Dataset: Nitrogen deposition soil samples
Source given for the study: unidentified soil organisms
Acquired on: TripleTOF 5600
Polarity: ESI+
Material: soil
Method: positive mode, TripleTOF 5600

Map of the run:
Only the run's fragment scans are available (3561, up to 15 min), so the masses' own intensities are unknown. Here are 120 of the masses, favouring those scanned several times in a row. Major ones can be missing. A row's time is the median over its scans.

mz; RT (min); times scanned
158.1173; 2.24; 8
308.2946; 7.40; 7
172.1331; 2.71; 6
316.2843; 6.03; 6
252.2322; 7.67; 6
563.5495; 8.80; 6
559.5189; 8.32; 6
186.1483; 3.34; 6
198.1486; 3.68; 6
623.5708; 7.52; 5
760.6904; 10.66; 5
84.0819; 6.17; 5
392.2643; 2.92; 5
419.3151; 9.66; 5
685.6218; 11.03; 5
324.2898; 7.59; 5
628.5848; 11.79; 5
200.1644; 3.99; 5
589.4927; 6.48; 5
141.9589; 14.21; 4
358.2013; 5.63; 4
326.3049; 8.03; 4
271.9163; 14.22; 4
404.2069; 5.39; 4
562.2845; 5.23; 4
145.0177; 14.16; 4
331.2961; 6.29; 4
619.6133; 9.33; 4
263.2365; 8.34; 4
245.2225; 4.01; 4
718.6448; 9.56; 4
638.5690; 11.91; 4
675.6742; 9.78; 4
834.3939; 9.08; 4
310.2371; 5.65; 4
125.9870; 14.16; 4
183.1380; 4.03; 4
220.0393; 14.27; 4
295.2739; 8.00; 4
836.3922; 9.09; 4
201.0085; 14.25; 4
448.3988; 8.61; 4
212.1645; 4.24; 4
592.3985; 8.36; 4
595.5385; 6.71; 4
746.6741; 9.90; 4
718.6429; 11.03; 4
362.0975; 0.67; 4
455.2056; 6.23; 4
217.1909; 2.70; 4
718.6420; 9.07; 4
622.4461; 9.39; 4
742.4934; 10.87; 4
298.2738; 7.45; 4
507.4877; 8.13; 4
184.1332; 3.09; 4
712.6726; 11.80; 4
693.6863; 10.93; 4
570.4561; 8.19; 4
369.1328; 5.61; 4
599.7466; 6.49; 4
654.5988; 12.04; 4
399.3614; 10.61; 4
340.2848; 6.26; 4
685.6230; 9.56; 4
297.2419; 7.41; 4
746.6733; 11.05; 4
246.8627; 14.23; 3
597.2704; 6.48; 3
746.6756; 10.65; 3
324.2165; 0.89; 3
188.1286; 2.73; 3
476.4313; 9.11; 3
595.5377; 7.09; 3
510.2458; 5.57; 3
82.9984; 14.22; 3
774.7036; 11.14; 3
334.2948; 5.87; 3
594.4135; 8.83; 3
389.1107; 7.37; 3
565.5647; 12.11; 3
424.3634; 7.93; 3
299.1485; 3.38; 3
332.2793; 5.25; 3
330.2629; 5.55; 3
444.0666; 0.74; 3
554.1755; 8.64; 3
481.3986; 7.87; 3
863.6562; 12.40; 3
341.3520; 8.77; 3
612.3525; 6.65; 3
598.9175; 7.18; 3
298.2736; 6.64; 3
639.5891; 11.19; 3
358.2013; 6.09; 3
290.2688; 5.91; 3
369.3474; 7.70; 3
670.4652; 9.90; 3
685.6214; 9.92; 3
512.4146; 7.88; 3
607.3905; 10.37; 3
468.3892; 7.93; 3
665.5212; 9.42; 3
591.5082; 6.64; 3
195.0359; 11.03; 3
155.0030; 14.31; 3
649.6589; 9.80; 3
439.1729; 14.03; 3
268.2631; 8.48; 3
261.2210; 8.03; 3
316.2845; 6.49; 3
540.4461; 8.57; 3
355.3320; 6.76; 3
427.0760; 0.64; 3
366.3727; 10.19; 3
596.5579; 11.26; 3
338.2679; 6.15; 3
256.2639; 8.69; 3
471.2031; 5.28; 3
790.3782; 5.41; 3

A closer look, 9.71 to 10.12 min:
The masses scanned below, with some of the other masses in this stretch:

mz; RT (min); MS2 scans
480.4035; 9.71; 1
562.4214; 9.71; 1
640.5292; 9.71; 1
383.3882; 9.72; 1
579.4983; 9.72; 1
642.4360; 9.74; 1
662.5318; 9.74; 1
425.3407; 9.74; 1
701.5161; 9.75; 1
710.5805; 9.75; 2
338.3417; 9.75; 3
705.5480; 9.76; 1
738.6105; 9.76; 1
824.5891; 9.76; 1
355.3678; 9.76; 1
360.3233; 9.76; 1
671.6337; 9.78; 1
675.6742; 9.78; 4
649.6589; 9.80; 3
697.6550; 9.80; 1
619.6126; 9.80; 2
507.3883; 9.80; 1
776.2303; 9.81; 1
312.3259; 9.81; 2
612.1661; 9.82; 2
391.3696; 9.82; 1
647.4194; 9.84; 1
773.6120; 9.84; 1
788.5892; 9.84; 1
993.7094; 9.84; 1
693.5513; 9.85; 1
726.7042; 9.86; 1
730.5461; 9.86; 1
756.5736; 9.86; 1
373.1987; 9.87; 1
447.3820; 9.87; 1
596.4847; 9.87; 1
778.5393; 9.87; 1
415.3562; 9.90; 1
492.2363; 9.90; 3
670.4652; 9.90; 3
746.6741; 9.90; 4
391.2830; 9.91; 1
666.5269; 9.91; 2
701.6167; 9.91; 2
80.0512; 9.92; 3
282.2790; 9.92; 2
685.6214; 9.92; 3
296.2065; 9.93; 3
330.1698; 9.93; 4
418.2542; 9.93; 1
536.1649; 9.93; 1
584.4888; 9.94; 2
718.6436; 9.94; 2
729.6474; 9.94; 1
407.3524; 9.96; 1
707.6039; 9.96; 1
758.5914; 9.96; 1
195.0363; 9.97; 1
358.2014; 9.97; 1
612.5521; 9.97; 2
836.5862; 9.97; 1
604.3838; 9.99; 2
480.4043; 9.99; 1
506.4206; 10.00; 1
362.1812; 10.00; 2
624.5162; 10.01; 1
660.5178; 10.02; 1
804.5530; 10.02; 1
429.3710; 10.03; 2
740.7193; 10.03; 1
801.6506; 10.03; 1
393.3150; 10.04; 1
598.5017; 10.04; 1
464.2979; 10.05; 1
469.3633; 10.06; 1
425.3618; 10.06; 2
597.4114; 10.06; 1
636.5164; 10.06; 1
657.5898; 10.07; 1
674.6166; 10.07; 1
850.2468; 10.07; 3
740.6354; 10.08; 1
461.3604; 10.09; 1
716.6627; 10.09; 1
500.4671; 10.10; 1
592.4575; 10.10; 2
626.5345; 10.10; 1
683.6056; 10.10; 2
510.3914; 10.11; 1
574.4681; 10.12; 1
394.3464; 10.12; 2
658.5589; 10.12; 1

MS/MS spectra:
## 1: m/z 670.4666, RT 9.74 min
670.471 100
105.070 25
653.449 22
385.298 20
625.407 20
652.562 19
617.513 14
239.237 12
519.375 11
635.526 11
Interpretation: Best ion formula, uncertain: C40H64NO7+. A better scan would help confirm this. (p = 0.79).
Fragment ions: m/z 105.070 C8H9+; m/z 239.237 C16H31O+; m/z 625.407 C38H57O7+ (loss of C2H7N); m/z 670.471 precursor

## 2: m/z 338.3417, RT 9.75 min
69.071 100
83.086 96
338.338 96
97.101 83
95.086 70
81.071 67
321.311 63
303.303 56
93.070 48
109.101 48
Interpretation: [M+H]+ of FA 22:1 amide, C22H43NO; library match, given at the level the spectrum supports.
Fragment ions: m/z 69.071 C5H9+; m/z 81.071 C6H9+; m/z 83.086 C6H11+; m/z 93.070 C7H9+; m/z 95.086 C7H11+; m/z 97.101 C7H13+; m/z 109.101 C8H13+; m/z 303.303 C22H39+ (loss of H2O + NH3)

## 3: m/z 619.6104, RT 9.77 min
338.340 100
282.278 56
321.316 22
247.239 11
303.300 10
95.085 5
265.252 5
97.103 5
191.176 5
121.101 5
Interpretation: C40H79N2O2+; most likely C40H78N2O2 as [M+H]+. No structure assigned. (p = 0.74).
Fragment ions: m/z 95.085 C7H11+; m/z 97.103 C7H13+; m/z 121.101 C9H13+; m/z 191.176 C9H23N2O2+; m/z 247.239 C13H31N2O2+; m/z 265.252 C18H33O+; m/z 282.278 C18H36NO+; m/z 303.300 C17H39N2O2+; m/z 321.316 C22H41O+; m/z 338.340 C22H44NO+

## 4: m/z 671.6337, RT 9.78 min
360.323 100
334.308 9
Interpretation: Best ion formula, uncertain: C42H84N2NaO2+. (p = 0.65).
Candidates for C42H84N2O2 [M+Na]+, with the chance of each: N-[1-(icosanoylamino)ethyl]icosanamide, CCCCCCCCCCCCCCCCCCCC(=O)NC(C)NC(=O)CCCCCCCCCCCCCCCCCCC (46%); something else (54%)

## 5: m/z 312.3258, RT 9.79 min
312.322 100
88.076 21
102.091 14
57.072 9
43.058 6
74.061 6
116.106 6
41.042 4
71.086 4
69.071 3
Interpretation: Low-mass fragments fit 88.076 C4H10NO+, 74.061 C3H8NO+, 71.086 C5H11+, 69.071 C5H9+.

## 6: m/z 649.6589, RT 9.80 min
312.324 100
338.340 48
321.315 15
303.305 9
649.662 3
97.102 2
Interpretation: Best ion formula, uncertain: C42H85N2O2+. (p = 0.62).
Fragment ions: m/z 303.305 C22H39+; m/z 312.324 C20H42NO+; m/z 321.315 C22H41O+; m/z 338.340 C22H44NO+; m/z 649.662 precursor

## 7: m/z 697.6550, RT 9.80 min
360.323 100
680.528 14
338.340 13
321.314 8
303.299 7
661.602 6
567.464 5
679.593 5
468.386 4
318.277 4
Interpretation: Comes out with scan 2, and the two masses fit one molecule, C22H43NO, as [M+H]+ there and [2M+Na]+ here. That would make the ion C44H86N2NaO2+.
Fragment ions: m/z 303.299 C17H39N2O2+; m/z 338.340 C22H44NO+

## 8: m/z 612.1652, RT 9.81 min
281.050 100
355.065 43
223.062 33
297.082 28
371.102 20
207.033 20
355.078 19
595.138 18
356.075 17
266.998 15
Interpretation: Reads as siloxane background ion. (p = 0.95)

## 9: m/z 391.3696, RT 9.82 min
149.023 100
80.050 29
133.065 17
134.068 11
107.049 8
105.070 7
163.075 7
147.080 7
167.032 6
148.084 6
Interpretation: Low-mass fragments fit 80.050 C5H6N+.

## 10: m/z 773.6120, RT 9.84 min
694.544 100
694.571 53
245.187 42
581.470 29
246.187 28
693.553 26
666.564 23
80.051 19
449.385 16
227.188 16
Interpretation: Low-mass fragments fit 80.051 C5H6N+.

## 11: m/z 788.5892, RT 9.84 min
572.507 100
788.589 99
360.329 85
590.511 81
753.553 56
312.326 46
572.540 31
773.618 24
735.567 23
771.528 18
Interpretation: Mass differences fit H2O + NH3 to 753.553.

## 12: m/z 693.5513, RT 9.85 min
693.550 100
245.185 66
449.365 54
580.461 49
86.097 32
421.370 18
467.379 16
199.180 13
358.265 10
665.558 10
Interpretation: Best ion formula, uncertain: C39H73N4O6+. (p = 0.68).
Fragment ions: m/z 86.097 C5H12N+; m/z 199.180 C11H23N2O+; m/z 245.185 C12H25N2O3+; m/z 467.379 C22H51N4O6+; m/z 580.461 C34H62NO6+; m/z 665.558 C38H73N4O5+ (loss of CO); m/z 693.550 precursor

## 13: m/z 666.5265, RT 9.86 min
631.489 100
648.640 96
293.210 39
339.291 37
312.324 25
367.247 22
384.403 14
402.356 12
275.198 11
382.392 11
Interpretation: Best ion formula, uncertain: C39H72NO7+. A better scan would help confirm this. (p = 0.88).
Fragment ions: m/z 275.198 C18H27O2+; m/z 293.210 C18H29O3+; m/z 312.324 C20H42NO+; m/z 339.291 C21H39O3+; m/z 367.247 C21H35O5+; m/z 402.356 C23H48NO4+; m/z 631.489 C39H67O6+ (loss of H2O + NH3)

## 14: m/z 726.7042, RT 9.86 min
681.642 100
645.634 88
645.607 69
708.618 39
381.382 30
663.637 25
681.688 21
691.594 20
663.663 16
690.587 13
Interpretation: Mass differences fit CH3NO to 681.688, C2H7N to 681.642.

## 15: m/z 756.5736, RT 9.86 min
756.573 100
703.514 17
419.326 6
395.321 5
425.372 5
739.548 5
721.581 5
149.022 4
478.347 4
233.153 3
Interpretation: Best ion formula, uncertain: C46H78NO7+. A better scan would help confirm this. (p = 0.76).
Fragment ions: m/z 149.022 C8H5O3+; m/z 233.153 C15H21O2+; m/z 739.548 C46H75O7+ (loss of NH3); m/z 756.573 precursor

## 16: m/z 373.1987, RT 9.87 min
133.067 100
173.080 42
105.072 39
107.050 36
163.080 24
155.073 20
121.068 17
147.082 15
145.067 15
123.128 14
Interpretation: C22H29O5+; most likely C22H28O5 as [M+H]+. No structure assigned.

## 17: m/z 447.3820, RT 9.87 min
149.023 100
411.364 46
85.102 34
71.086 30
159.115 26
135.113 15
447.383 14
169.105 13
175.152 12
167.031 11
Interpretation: Mass differences fit 2 H2O to 411.364. Low-mass fragments fit 85.102 C6H13+, 71.086 C5H11+.

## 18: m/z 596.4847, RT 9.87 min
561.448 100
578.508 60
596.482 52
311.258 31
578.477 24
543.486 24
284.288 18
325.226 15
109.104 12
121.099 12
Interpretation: Best ion formula, uncertain: C35H66NO6+. A better scan would help confirm this. (p = 0.56).
Fragment ions: m/z 311.258 C19H35O3+; m/z 561.448 C35H61O5+ (loss of H2O + NH3); m/z 578.477 C35H64NO5+ (loss of H2O); m/z 596.482 precursor

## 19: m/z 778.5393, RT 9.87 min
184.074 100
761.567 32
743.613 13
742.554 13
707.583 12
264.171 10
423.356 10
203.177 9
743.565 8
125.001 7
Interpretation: Fragments are those of a phosphatidylcholine. Mass fits PC 36:6, C44H76NO8P, as [M+H]+. Sum composition; the individual chains are not resolved.
Fragment ions: m/z 125.001 C2H6O4P+; m/z 264.171 C12H27NO3P+; m/z 423.356 C23H52O4P+

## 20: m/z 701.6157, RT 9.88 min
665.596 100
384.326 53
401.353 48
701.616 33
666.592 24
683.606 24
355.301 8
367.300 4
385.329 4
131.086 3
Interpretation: Tentatively CCCCCCC(O)CCCCCCCCCCC(=O)NCc1cccc(CNC(=O)CCCCCCCCCCC(O)CCCCCC)c1 or a related isomer (C44H80N2O4, [M+H]+). (p = 0.55).
Fragment ions: m/z 355.301 C25H39O+; m/z 367.300 C26H39O+; m/z 384.326 C26H42NO+; m/z 401.353 C26H45N2O+; m/z 665.596 C44H77N2O2+ (loss of 2 H2O); m/z 683.606 C44H79N2O3+ (loss of H2O); m/z 701.616 precursor

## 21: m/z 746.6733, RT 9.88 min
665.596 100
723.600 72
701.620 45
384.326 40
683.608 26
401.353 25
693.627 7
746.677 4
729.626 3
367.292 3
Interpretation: Best ion formula, uncertain: C46H88N3O4+. This ion alone may not settle the call. (p = 0.66).
Fragment ions: m/z 401.353 C26H45N2O+; m/z 665.596 C44H77N2O2+; m/z 683.608 C44H79N2O3+; m/z 693.627 C46H81N2O2+ (loss of 2 H2O + NH3); m/z 701.620 C44H81N2O4+ (loss of C2H7N); m/z 746.677 precursor

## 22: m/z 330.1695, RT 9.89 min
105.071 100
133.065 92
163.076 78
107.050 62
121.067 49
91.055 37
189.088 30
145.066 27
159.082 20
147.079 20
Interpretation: Tentatively c1cc(OCC2CO2)ccc1Cc1ccc(OCC2CO2)cc1 or a related isomer (C19H20O4, [M+NH4]+). (p = 0.56). Class: Benzene and substituted derivatives.
Fragment ions: m/z 91.055 C7H7+; m/z 105.071 C8H9+; m/z 107.050 C7H7O+; m/z 133.065 C9H9O+; m/z 145.066 C10H9O+; m/z 147.079 C10H11O+; m/z 163.076 C10H11O2+
Candidates for C19H20O4 [M+NH4]+, with the chance of each: c1cc(OCC2CO2)ccc1Cc1ccc(OCC2CO2)cc1 (30%); c1ccc(OCC2CO2)c(Cc2ccccc2OCC2CO2)c1 (12%); c1ccc(OCC2CO2)c(Cc2ccc(OCC3CO3)cc2)c1 (7%); something else (51%)

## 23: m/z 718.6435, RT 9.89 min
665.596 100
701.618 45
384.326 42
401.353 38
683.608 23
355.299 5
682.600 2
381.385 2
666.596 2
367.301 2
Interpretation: C44H84N3O4+; most likely C44H80N2O4 as [M+NH4]+. No structure assigned. (p = 0.72).
Fragment ions: m/z 401.353 C26H45N2O+; m/z 665.596 C44H77N2O2+ (loss of 2 H2O + NH3); m/z 683.608 C44H79N2O3+ (loss of H2O + NH3); m/z 701.618 C44H81N2O4+ (loss of NH3)

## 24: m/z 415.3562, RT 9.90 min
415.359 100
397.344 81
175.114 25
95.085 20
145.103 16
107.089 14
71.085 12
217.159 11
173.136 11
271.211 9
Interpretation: The ion is C28H47O2+. (p = 0.93).
Fragment ions: m/z 71.085 C5H11+; m/z 95.085 C7H11+; m/z 175.114 C12H15O+; m/z 217.159 C15H21O+; m/z 397.344 C28H45O+ (loss of H2O); m/z 415.359 precursor
Candidates for C28H46O2 [M+H]+, with the chance of each: 4alpha-formyl-5alpha-cholest-8-en-3beta-ol, CC(C)CCCC(C)C1CCC2C3=C(CCC21C)C1(C)CCC(O)C(C=O)C1CC3 (19%); 7-Ketocampesterol, CC(C)C(C)CCC(C)C1CCC2C3C(=O)C=C4CC(O)CCC4(C)C3CCC12C (5%); CC(C)CCCC(C)C1CC(=O)C2(C)C3=CCC4CC(O)CCC4(C)C3CCC12C (5%); something else (71%)

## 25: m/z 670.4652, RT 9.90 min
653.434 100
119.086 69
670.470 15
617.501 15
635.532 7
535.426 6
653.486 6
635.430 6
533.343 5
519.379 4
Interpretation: Best ion formula, uncertain: C40H64NO7+. (p = 0.58).
Fragment ions: m/z 119.086 C9H11+; m/z 533.343 C31H49O7+; m/z 635.430 C40H59O6+ (loss of H2O + NH3); m/z 653.434 C40H61O7+ (loss of NH3); m/z 670.470 precursor

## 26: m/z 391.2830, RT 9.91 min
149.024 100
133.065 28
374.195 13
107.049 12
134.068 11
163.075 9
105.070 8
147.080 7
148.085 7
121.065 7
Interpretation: C24H39O4+; most likely C24H38O4 as [M+H]+. No structure assigned. (p = 0.91).
Fragment ions: m/z 105.070 C8H9+; m/z 107.049 C7H7O+; m/z 121.065 C8H9O+; m/z 133.065 C9H9O+; m/z 147.080 C10H11O+; m/z 149.024 C8H5O3+; m/z 163.075 C10H11O2+
Candidates for C24H38O4 [M+H]+, with the chance of each: Dioctyl Phthalate, CCCCCCCCOC(=O)c1ccccc1C(=O)OCCCCCCCC (5%); 2-hexadecoxycarbonylbenzoic acid, CCCCCCCCCCCCCCCCOC(=O)c1ccccc1C(=O)O (4%); bis(4-methylheptyl) benzene-1,2-dicarboxylate, CCCC(C)CCCOC(=O)c1ccccc1C(=O)OCCCC(C)CCC (3%); CCCCCCCCOC(=O)c1ccccc1C(=O)OCC(C)CC(C)(C)C (3%); something else (85%)

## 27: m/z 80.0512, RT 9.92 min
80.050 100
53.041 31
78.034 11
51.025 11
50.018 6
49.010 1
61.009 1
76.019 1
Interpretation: The ion is C5H6N+.

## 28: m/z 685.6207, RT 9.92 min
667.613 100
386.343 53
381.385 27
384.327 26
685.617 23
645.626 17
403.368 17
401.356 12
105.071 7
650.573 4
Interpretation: C44H81N2O3+; most likely C44H80N2O3 as [M+H]+. No structure assigned. (p = 0.85). Class: Fatty Acyls.
Fragment ions: m/z 105.071 C8H9+; m/z 381.385 C24H49N2O+; m/z 384.327 C26H42NO+; m/z 386.343 C26H44NO+; m/z 401.356 C26H45N2O+; m/z 403.368 C26H47N2O+; m/z 667.613 C44H79N2O2+ (loss of H2O); m/z 685.617 precursor
Candidates for C44H80N2O3 [M+H]+, with the chance of each: CCCCCCCCCCCCCCCCCC(=O)NCc1cccc(CNC(=O)CCCCCCCCCCC(O)CCCCCC)c1 (23%); CCCCCCCCCCCCCCCCCC(=O)NCc1cccc(CNC(=O)CCCCCCCCCCCCCCCCCO)c1 (in silico) (3%); something else (74%)

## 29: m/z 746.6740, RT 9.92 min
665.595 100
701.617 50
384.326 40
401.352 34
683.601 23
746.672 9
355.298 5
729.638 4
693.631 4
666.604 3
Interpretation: Best ion formula, uncertain: C46H88N3O4+. This ion alone may not settle the call. (p = 0.68).
Fragment ions: m/z 401.352 C26H45N2O+; m/z 665.595 C44H77N2O2+; m/z 693.631 C46H81N2O2+ (loss of 2 H2O + NH3); m/z 701.617 C44H81N2O4+ (loss of C2H7N); m/z 746.672 precursor

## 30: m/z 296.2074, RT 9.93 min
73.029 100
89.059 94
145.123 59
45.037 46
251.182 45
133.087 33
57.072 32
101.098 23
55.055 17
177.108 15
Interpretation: Candidate ion formulas, none certain: C13H30NO6+, score 0.25. Low-mass fragments fit 89.059 C4H9O2+, 73.029 C3H5O2+, 55.055 C4H7+. Possible markers: 89.059 (polyethylene glycol unit).

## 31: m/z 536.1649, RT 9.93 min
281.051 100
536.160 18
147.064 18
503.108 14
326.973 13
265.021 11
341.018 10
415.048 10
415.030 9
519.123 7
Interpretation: Reads as siloxane background ion. (p = 0.95)

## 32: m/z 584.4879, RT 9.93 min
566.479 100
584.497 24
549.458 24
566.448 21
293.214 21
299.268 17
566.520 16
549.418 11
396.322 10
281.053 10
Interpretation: Best ion formula, uncertain: C34H66NO6+. (p = 0.62).
Fragment ions: m/z 566.479 C34H64NO5+ (loss of H2O)

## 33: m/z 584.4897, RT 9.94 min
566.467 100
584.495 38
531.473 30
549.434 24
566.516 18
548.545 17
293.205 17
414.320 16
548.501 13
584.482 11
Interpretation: Best ion formula, uncertain: C34H66NO6+. A better scan would help confirm this. Much of the strong signal is not assigned to this ion.

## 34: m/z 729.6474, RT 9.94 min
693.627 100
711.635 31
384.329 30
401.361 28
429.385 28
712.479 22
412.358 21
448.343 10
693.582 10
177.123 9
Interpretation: Best ion formula, uncertain: C46H85N2O4+. (p = 0.75).
Fragment ions: m/z 177.123 C7H17N2O3+; m/z 384.329 C26H42NO+; m/z 401.361 C24H49O4+; m/z 412.358 C28H46NO+; m/z 429.385 C28H49N2O+; m/z 448.343 C27H46NO4+; m/z 693.627 C46H81N2O2+ (loss of 2 H2O); m/z 711.635 C46H83N2O3+ (loss of H2O)

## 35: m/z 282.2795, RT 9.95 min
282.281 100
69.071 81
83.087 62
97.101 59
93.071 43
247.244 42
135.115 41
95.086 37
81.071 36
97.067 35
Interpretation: Tentatively the lipid FA 18:1 amide (C18H35NO, [M+H]+). (p = 0.59).
Fragment ions: m/z 69.071 C5H9+; m/z 81.071 C6H9+; m/z 83.087 C6H11+; m/z 93.071 C7H9+; m/z 95.086 C7H11+; m/z 97.101 C7H13+; m/z 135.115 C10H15+; m/z 247.244 C18H31+ (loss of H2O + NH3); m/z 282.281 precursor

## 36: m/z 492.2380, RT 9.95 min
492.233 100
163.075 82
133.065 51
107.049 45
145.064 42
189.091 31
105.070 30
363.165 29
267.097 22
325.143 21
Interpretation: The ion is C29H34NO6+. A better scan would help confirm this. (p = 0.93).
Fragment ions: m/z 105.070 C8H9+; m/z 107.049 C7H7O+; m/z 133.065 C9H9O+; m/z 145.064 C10H9O+; m/z 163.075 C10H11O2+; m/z 189.091 C12H13O2+; m/z 325.143 C20H21O4+; m/z 492.233 precursor

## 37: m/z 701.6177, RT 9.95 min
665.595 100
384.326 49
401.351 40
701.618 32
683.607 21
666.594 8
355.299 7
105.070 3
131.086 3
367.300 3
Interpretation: Tentatively CCCCCCC(O)CCCCCCCCCCC(=O)NCc1cccc(CNC(=O)CCCCCCCCCCC(O)CCCCCC)c1 or a related isomer (C44H80N2O4, [M+H]+). (p = 0.55).
Fragment ions: m/z 384.326 C26H42NO+; m/z 401.351 C26H45N2O+; m/z 665.595 C44H77N2O2+ (loss of 2 H2O); m/z 683.607 C44H79N2O3+ (loss of H2O); m/z 701.618 precursor

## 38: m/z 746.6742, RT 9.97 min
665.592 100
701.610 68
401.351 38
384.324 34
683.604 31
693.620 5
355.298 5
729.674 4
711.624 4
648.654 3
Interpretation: Best ion formula, uncertain: C46H88N3O4+. This ion alone may not settle the call. (p = 0.66).
Fragment ions: m/z 401.351 C26H45N2O+; m/z 665.592 C44H77N2O2+; m/z 683.604 C44H79N2O3+

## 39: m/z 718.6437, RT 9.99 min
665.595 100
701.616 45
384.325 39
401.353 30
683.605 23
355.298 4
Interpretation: C44H84N3O4+; most likely C44H80N2O4 as [M+NH4]+. No structure assigned. (p = 0.72).
Fragment ions: m/z 401.353 C26H45N2O+; m/z 665.595 C44H77N2O2+ (loss of 2 H2O + NH3); m/z 683.605 C44H79N2O3+ (loss of H2O + NH3); m/z 701.616 C44H81N2O4+ (loss of NH3)

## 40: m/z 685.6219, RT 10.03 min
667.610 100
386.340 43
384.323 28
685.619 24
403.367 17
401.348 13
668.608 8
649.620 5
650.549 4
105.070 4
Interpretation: C44H81N2O3+; most likely C44H80N2O3 as [M+H]+. No structure assigned. (p = 0.87).
Fragment ions: m/z 384.323 C26H42NO+; m/z 386.340 C26H44NO+; m/z 401.348 C26H45N2O+; m/z 403.367 C26H47N2O+; m/z 667.610 C44H79N2O2+ (loss of H2O); m/z 685.619 precursor
Candidates for C44H80N2O3 [M+H]+, with the chance of each: CCCCCCCCCCCCCCCCCC(=O)NCc1cccc(CNC(=O)CCCCCCCCCCC(O)CCCCCC)c1 (23%); CCCCCCCCCCCCCCCCCC(=O)NCc1cccc(CNC(=O)CCCCCCCCCCCCCCCCCO)c1 (in silico) (3%); something else (74%)

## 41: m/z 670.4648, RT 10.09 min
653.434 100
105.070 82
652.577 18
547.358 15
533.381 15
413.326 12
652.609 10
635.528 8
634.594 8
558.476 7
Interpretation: Best ion formula, uncertain: C40H64NO7+. A better scan would help confirm this. (p = 0.70).
Fragment ions: m/z 105.070 C8H9+; m/z 413.326 C24H45O5+; m/z 533.381 C32H53O6+; m/z 547.358 C32H51O7+; m/z 653.434 C40H61O7+ (loss of NH3)
Candidates for C40H60O7 [M+NH4]+, with the chance of each: CCCCCCCCCCCCCCCCCC(=O)OCC(O)C1OC(c2ccc(C)cc2)OC2COC(c3ccc(C)cc3)OC21 (24%); something else (76%)

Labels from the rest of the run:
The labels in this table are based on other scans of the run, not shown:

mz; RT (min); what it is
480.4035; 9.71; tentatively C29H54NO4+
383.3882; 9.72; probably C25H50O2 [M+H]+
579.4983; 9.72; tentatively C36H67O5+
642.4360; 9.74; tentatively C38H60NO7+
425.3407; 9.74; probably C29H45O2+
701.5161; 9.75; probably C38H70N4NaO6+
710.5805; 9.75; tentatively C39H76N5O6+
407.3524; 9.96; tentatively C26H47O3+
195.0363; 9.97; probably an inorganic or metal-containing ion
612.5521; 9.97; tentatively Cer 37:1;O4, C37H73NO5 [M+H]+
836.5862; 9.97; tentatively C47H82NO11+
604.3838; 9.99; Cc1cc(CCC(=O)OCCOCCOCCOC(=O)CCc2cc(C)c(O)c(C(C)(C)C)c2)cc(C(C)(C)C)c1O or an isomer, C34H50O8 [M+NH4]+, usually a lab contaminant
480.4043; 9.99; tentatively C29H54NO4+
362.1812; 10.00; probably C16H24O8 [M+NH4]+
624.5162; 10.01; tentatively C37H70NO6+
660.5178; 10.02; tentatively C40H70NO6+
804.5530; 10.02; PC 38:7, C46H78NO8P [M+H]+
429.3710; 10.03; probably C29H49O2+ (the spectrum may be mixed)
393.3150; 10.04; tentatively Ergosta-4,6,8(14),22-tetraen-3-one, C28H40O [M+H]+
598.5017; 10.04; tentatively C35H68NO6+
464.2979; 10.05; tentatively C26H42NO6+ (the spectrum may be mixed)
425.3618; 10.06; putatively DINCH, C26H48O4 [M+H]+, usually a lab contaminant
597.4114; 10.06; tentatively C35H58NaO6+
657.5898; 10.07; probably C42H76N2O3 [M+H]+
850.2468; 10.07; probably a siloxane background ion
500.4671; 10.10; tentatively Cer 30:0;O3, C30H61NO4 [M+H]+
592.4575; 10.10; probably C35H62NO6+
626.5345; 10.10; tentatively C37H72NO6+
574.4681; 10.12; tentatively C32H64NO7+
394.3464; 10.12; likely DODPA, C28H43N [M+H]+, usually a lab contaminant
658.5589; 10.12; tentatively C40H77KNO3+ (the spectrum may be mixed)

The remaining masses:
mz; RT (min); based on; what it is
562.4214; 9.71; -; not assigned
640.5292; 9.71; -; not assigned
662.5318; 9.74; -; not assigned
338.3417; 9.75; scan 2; putatively FA 22:1 amide, C22H43NO [M+H]+, usually a lab contaminant
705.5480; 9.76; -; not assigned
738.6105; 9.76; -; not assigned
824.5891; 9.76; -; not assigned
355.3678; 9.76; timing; probably [M+NH4]+ of the molecule that gives 338.3417 (putatively FA 22:1 amide), usually a lab contaminant
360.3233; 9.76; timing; probably [M+Na]+ of the molecule that gives 338.3417 (putatively FA 22:1 amide), usually a lab contaminant
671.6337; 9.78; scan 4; tentatively C42H84N2NaO2+
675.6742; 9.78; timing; probably [2M+H]+ of the molecule that gives 338.3417 (putatively FA 22:1 amide), usually a lab contaminant
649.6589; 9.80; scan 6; tentatively C42H85N2O2+
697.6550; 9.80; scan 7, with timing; probably [2M+Na]+ of the molecule that gives 338.3417 (putatively FA 22:1 amide), usually a lab contaminant
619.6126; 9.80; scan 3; probably C40H78N2O2 [M+H]+
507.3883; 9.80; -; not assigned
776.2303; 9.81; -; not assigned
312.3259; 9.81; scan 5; not assigned
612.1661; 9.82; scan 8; probably a siloxane background ion
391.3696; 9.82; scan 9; not assigned
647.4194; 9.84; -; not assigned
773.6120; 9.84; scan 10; not assigned
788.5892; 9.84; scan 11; not assigned
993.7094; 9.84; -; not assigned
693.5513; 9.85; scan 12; tentatively C39H73N4O6+
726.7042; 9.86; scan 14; not assigned
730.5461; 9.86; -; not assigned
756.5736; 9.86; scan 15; tentatively C46H78NO7+
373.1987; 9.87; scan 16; probably C22H28O5 [M+H]+
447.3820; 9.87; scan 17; not assigned
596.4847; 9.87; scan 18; tentatively C35H66NO6+
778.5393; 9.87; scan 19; PC 36:6, C44H76NO8P [M+H]+
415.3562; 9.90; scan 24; C28H47O2+
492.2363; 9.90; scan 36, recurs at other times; probably C29H34NO6+ (perhaps background, or a peak's tail)
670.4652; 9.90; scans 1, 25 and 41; tentatively C40H64NO7+
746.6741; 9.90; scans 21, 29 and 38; tentatively C46H88N3O4+
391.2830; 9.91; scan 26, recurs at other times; probably C24H38O4 [M+H]+ (perhaps background, or a peak's tail)
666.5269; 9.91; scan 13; tentatively C39H72NO7+
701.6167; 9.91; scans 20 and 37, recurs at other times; tentatively CCCCCCC(O)CCCCCCCCCCC(=O)NCc1cccc(CNC(=O)CCCCCCCCCCC(O)CCCCCC)c1 or an isomer, C44H80N2O4 [M+H]+, usually a lab contaminant (perhaps background, or a peak's tail)
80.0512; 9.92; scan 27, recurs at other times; probably C5H6N+ (perhaps background, or a peak's tail)
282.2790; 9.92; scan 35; tentatively FA 18:1 amide, C18H35NO [M+H]+, usually a lab contaminant
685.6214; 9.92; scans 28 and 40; probably C44H80N2O3 [M+H]+
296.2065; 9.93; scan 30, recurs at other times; not assigned (perhaps background, or a peak's tail)
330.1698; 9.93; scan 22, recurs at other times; tentatively c1cc(OCC2CO2)ccc1Cc1ccc(OCC2CO2)cc1 or an isomer, C19H20O4 [M+NH4]+, usually a lab contaminant (perhaps background, or a peak's tail)
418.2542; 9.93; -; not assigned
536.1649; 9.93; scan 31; probably a siloxane background ion
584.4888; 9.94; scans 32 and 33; tentatively C34H66NO6+
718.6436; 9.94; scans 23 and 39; probably C44H80N2O4 [M+NH4]+
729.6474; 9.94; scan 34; tentatively C46H85N2O4+
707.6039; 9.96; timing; probably [M+Na]+ of the molecule that gives 685.6214 (C44H80N2O3)
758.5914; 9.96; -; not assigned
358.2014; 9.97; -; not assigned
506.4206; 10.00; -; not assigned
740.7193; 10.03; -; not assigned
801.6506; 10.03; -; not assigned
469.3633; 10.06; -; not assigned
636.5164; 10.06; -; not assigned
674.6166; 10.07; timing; probably [M+NH4]+ of the molecule that gives 657.5898 (C42H76N2O3)
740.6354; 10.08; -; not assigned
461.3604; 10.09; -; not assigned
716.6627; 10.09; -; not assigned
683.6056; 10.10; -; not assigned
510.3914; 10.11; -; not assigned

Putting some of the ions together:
- At 9.75 min, 5 masses probably come from one molecule, putatively FA 22:1 amide (C22H43NO), usually a lab contaminant: 338.3417 [M+H]+, 360.3233 [M+Na]+, 355.3678 [M+NH4]+, 675.6742 [2M+H]+ and 697.6550 [2M+Na]+.
- At 9.92 min, 2 masses probably come from one molecule, C44H80N2O3: 685.6214 [M+H]+ and 707.6039 [M+Na]+.
- At 10.07 min, 2 masses probably come from one molecule, C42H76N2O3: 657.5898 [M+H]+ and 674.6166 [M+NH4]+.